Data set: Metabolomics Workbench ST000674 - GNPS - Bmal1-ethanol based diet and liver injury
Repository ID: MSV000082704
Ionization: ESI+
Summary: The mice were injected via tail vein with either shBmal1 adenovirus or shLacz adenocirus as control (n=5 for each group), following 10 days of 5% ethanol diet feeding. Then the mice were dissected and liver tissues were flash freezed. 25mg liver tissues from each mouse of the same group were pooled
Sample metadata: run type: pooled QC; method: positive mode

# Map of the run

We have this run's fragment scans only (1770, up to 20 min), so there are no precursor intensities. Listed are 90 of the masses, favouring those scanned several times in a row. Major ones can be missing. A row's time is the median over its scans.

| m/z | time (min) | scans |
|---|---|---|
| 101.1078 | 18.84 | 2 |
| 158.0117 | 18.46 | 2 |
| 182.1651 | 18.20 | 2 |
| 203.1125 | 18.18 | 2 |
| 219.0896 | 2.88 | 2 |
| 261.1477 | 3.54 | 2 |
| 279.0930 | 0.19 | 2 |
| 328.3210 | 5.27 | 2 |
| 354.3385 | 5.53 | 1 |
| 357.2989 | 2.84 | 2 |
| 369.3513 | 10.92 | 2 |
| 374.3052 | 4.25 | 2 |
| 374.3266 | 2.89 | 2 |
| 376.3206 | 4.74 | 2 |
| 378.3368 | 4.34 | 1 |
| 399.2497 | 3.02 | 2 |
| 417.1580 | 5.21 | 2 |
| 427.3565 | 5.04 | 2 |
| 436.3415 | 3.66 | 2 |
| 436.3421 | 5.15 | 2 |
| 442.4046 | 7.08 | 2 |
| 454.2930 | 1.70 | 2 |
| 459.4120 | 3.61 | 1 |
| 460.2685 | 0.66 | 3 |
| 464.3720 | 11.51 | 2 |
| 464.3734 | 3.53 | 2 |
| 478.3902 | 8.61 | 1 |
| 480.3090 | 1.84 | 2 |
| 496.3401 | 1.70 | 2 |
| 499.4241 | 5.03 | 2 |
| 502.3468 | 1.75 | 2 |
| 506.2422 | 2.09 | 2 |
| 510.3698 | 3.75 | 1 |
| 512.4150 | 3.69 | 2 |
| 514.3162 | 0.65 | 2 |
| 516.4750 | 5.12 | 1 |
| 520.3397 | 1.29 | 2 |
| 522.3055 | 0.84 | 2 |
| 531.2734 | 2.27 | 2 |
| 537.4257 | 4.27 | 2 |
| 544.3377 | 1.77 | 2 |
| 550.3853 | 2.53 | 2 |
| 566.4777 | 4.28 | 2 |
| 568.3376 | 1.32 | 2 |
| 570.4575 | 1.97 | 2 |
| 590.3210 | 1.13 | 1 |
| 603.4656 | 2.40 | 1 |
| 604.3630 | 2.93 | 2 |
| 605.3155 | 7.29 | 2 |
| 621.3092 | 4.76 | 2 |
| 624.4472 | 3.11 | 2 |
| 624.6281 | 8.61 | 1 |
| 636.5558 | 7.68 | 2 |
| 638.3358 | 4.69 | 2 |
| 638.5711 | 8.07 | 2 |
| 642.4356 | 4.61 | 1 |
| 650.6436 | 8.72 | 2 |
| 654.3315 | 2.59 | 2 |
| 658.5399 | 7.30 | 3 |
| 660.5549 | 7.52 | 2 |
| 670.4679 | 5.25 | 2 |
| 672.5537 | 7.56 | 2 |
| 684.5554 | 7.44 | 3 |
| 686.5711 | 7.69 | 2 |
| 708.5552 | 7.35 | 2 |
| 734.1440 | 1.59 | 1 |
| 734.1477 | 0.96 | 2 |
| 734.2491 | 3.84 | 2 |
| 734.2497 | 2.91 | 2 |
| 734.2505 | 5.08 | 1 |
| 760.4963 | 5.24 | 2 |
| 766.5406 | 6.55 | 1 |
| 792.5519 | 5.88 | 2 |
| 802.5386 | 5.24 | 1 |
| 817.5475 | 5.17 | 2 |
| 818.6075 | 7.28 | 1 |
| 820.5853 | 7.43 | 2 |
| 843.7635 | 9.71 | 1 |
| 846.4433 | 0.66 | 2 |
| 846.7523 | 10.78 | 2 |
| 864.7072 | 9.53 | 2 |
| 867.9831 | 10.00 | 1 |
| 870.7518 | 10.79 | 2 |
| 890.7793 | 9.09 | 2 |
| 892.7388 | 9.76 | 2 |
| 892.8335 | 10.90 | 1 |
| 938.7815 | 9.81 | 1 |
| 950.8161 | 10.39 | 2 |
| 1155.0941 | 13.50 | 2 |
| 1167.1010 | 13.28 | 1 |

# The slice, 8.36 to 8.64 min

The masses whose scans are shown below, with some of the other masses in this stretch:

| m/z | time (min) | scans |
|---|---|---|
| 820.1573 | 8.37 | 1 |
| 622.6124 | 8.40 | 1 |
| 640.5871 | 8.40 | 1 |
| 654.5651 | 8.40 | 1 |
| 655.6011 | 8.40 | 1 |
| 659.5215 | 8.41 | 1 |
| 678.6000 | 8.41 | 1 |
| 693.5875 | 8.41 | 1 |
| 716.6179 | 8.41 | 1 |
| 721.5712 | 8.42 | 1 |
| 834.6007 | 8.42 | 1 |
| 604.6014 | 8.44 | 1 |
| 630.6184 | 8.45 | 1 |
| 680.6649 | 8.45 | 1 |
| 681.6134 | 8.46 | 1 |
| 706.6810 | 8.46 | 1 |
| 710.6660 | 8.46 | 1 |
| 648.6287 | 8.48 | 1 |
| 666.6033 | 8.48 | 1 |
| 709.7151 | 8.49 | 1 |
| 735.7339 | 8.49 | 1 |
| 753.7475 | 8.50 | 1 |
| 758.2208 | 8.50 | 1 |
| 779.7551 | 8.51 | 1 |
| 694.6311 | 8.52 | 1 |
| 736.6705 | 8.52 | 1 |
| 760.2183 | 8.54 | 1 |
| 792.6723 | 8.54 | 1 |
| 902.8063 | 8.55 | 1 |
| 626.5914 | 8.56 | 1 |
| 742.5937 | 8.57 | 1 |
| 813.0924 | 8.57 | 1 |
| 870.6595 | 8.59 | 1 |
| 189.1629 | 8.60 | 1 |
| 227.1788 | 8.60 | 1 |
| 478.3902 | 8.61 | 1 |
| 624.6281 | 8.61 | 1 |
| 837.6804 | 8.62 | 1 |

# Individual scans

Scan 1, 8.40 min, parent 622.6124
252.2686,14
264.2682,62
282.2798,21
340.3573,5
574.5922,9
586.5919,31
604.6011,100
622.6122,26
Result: [M+H]+ of Cer 18:1;O2/22:0, C40H79NO3 (rule-based lipid annotation). Double-bond positions are not determined.
Fragment ions:
622.6122: C40H80NO3+ (precursor)
604.6011: C40H78NO2+ (loss of H2O)
586.5919: C40H76NO+ (loss of 2 H2O)
574.5922: C39H76NO+ (loss of CH4O2)
340.3573: C22H46NO+
282.2798: C18H36NO+
264.2682: C18H34N+
252.2686: C17H34N+

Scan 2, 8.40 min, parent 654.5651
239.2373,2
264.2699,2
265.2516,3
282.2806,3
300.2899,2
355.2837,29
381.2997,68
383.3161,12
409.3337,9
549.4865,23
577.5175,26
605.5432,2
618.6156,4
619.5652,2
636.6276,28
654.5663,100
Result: Likely formula C39H72O6 ([M+NH4]+, ion C39H76NO6+).
Fragment ions:
654.5663: C39H76NO6+ (precursor)
577.5175: C37H69O4+ (loss of C2H7NO2)
549.4865: C35H65O4+
409.3337: C25H45O4+
383.3161: C23H43O4+
381.2997: C23H41O4+
355.2837: C21H39O4+
282.2806: C18H36NO+
265.2516: C18H33O+

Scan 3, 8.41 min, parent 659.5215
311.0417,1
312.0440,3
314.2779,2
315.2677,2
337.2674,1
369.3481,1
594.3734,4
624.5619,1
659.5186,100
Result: Appears at about the same time as scan 2, and the two masses fit one molecule, C39H72O6, as [M+NH4]+ there and [M+Na]+ here. So this ion is probably C39H72NaO6+.

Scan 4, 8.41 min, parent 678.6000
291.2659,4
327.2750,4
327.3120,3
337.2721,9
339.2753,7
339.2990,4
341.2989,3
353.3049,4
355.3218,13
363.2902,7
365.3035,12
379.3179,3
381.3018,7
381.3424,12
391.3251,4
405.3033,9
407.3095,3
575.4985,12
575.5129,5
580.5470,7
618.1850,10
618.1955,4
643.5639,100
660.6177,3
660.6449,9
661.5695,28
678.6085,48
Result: Likely formula C42H76O5 ([M+NH4]+, ion C42H80NO5+).
Fragment ions:
678.6085: C42H80NO5+ (precursor)
643.5639: C42H75O4+ (loss of H2O + NH3)
580.5470: C40H70NO+
381.3018: C23H41O4+
365.3035: C23H41O3+
363.2902: C23H39O3+
355.3218: C22H43O3+
337.2721: C21H37O3+

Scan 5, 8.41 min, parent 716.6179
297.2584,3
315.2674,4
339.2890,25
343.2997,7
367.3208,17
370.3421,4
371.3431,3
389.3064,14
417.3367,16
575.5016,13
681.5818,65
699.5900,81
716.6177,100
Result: diacylglycerol; DG 42:5; C45H78O5; [M+NH4]+.
Fragment ions:
716.6177: C45H82NO5+ (precursor)
699.5900: C45H79O5+ (loss of NH3)
681.5818: C45H77O4+ (loss of H2O + NH3)
575.5016: C37H67O4+
417.3367: C27H45O3+
389.3064: C25H41O3+
367.3208: C23H43O3+
343.2997: C24H39O+
339.2890: C21H39O3+
315.2674: C22H35O+

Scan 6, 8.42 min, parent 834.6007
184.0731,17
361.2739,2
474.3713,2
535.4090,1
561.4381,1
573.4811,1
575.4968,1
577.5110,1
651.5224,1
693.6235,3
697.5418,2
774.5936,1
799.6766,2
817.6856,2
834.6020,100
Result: phosphatidylcholine; PC 40:6; C48H84NO8P; [M+H]+. Sum composition; the individual chains are not resolved.
Fragment ions:
834.6020: C48H85NO8P+ (precursor)
693.6235: C47H81O3+
474.3713: C26H53NO4P+
361.2739: C23H37O3+
184.0731: C5H15NO4P+

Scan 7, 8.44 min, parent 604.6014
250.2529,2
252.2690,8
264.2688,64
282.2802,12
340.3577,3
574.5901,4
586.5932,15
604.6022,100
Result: Appears at about the same time as scan 1, and the two masses fit one molecule, C40H79NO3, as [M+H]+ there and [M+H-H2O]+ here. That would make the ion C40H78NO2+.
Fragment ions:
604.6022: C40H78NO2+ (precursor)
586.5932: C40H76NO+ (loss of H2O)
574.5901: C39H76NO+ (loss of CH2O)
282.2802: C18H36NO+
264.2688: C18H34N+
252.2690: C17H34N+

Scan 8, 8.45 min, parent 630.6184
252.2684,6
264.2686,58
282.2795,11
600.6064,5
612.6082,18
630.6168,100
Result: The ion is C42H80NO2+.
Fragment ions:
630.6168: C42H80NO2+ (precursor)
612.6082: C42H78NO+ (loss of H2O)
600.6064: C41H78NO+ (loss of CH2O)
282.2795: C18H36NO+
264.2686: C18H34N+
252.2684: C17H34N+

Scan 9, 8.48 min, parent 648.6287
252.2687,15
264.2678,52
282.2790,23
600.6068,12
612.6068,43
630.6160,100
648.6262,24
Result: ceramide; Cer 18:1;O2/24:1; C42H81NO3; [M+H]+.
Fragment ions:
648.6262: C42H82NO3+ (precursor)
630.6160: C42H80NO2+ (loss of H2O)
612.6068: C42H78NO+ (loss of 2 H2O)
600.6068: C41H78NO+ (loss of CH4O2)
282.2790: C18H36NO+
264.2678: C18H34N+
252.2687: C17H34N+

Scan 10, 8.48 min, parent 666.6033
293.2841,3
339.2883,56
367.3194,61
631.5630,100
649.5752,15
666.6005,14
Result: [M+NH4]+ of DG 18:1_20:1, C41H76O5 (rule-based lipid annotation).
Fragment ions:
666.6005: C41H80NO5+ (precursor)
649.5752: C41H77O5+ (loss of NH3)
631.5630: C41H75O4+ (loss of H2O + NH3)
367.3194: C23H43O3+
339.2883: C21H39O3+

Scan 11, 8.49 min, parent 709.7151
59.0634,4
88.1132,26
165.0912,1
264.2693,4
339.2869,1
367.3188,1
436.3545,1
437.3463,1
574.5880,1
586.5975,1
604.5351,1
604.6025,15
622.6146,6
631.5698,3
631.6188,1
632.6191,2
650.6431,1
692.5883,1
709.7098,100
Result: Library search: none. Formula candidates: C45H93N2O3+, score 0.09. Small ions: 88.1132 C5H14N+.

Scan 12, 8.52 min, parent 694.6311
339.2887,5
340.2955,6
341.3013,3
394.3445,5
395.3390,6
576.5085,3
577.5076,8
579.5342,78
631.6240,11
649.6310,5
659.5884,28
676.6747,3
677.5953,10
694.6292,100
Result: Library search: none. Formula candidates: C43H84NO5+, score 0.22.

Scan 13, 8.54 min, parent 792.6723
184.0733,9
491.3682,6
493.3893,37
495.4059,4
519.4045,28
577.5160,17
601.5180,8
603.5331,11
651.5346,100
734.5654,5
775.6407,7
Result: Tentative composition C48H90NO7+.

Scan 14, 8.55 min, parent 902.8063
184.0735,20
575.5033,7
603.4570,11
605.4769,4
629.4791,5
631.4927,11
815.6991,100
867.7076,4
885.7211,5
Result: Tentative composition C52H109N3O6P+.
Fragment ions:
815.6991: C47H96N2O6P+ (loss of C5H13N)
184.0735: C5H15NO4P+

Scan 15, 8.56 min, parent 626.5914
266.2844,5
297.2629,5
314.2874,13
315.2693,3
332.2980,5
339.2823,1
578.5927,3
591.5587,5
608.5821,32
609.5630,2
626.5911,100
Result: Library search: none. Formula candidates: C39H80NO2S+, score 0.12. Precursor loses H2O to 608.5821.

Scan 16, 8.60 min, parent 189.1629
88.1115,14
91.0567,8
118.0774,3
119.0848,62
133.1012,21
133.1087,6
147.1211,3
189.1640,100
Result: The ion is C14H21+.
Structure candidates for C14H22O [M+H-H2O]+, most likely first:
C=CC=CC=CC=CC(O)CCCCC (in silico), p=0.05
something else, p=0.95
Fragment ions:
189.1640: C14H21+ (precursor)
133.1012: C10H13+ (loss of C4H8)
119.0848: C9H11+ (loss of C5H10)

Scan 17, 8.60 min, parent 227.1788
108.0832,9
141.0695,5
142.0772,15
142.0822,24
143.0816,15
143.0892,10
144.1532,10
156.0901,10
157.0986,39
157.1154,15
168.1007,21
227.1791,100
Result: Tentative composition C17H23+. Some main peaks are unassigned, so the spectrum may be mixed.

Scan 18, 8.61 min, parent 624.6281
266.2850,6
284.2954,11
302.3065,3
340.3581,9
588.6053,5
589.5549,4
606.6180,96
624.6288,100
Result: Cer 40:0;O2, C40H81NO3, [M+H]+ (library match). Only the total of carbons and double bonds is known.
Fragment ions:
624.6288: C40H82NO3+ (precursor)
606.6180: C40H80NO2+ (loss of H2O)
588.6053: C40H78NO+ (loss of 2 H2O)
340.3581: C22H46NO+
302.3065: C18H40NO2+
284.2954: C18H38NO+
266.2850: C18H36N+

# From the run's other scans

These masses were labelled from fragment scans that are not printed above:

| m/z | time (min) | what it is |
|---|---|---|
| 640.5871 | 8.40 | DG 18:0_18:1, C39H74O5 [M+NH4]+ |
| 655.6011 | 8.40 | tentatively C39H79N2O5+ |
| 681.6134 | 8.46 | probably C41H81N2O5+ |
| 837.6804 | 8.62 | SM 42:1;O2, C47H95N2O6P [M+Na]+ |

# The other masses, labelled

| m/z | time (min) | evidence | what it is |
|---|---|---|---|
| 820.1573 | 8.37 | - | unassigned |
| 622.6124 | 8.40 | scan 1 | Cer 18:1;O2/22:0, C40H79NO3 [M+H]+ |
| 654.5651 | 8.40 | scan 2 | probably C39H72O6 [M+NH4]+ |
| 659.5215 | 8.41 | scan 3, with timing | probably [M+Na]+ of the molecule that gives 654.5651 (C39H72O6) |
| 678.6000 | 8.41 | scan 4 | probably C42H76O5 [M+NH4]+ |
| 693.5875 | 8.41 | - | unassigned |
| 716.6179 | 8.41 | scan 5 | DG 42:5, C45H78O5 [M+NH4]+ |
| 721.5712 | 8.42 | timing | probably [M+Na]+ of the molecule that gives 716.6179 (DG 42:5) |
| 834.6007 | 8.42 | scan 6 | PC 40:6, C48H84NO8P [M+H]+ |
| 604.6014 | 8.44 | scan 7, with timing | probably [M+H-H2O]+ of the molecule that gives 622.6124 (Cer 18:1;O2/22:0) |
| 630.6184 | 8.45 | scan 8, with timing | probably [M+H-H2O]+ of the molecule that gives 648.6287 (Cer 18:1;O2/24:1) |
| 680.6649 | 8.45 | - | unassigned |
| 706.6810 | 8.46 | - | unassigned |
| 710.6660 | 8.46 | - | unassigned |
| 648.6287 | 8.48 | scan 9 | Cer 18:1;O2/24:1, C42H81NO3 [M+H]+ |
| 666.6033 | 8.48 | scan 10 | DG 18:1_20:1, C41H76O5 [M+NH4]+ |
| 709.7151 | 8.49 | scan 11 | unassigned |
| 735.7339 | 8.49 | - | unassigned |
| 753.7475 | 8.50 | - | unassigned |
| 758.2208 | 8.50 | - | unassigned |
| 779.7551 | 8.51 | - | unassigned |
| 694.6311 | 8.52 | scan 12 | unassigned |
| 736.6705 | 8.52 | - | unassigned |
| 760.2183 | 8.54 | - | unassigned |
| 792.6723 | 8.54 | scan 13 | tentatively C48H90NO7+ |
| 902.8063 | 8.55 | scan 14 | tentatively C52H109N3O6P+ |
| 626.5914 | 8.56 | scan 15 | unassigned |
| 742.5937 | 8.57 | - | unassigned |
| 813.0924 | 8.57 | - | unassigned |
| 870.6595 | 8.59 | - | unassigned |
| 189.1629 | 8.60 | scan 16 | C14H21+ |
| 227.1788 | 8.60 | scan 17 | tentatively C17H23+ (the spectrum may be mixed) |
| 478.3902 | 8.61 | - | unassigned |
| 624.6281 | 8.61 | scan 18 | putatively Cer 40:0;O2, C40H81NO3 [M+H]+ |

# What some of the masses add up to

- At 8.40 min, 2 masses probably come from one molecule, Cer 18:1;O2/22:0 (C40H79NO3): 622.6124 [M+H]+ and 604.6014 [M+H-H2O]+.
- At 8.40 min, 2 masses probably come from one molecule, C39H72O6: 654.5651 [M+NH4]+ and 659.5215 [M+Na]+.
- At 8.41 min, 2 masses probably come from one molecule, DG 42:5 (C45H78O5): 716.6179 [M+NH4]+ and 721.5712 [M+Na]+.
- At 8.48 min, 2 masses probably come from one molecule, Cer 18:1;O2/24:1 (C42H81NO3): 648.6287 [M+H]+ and 630.6184 [M+H-H2O]+.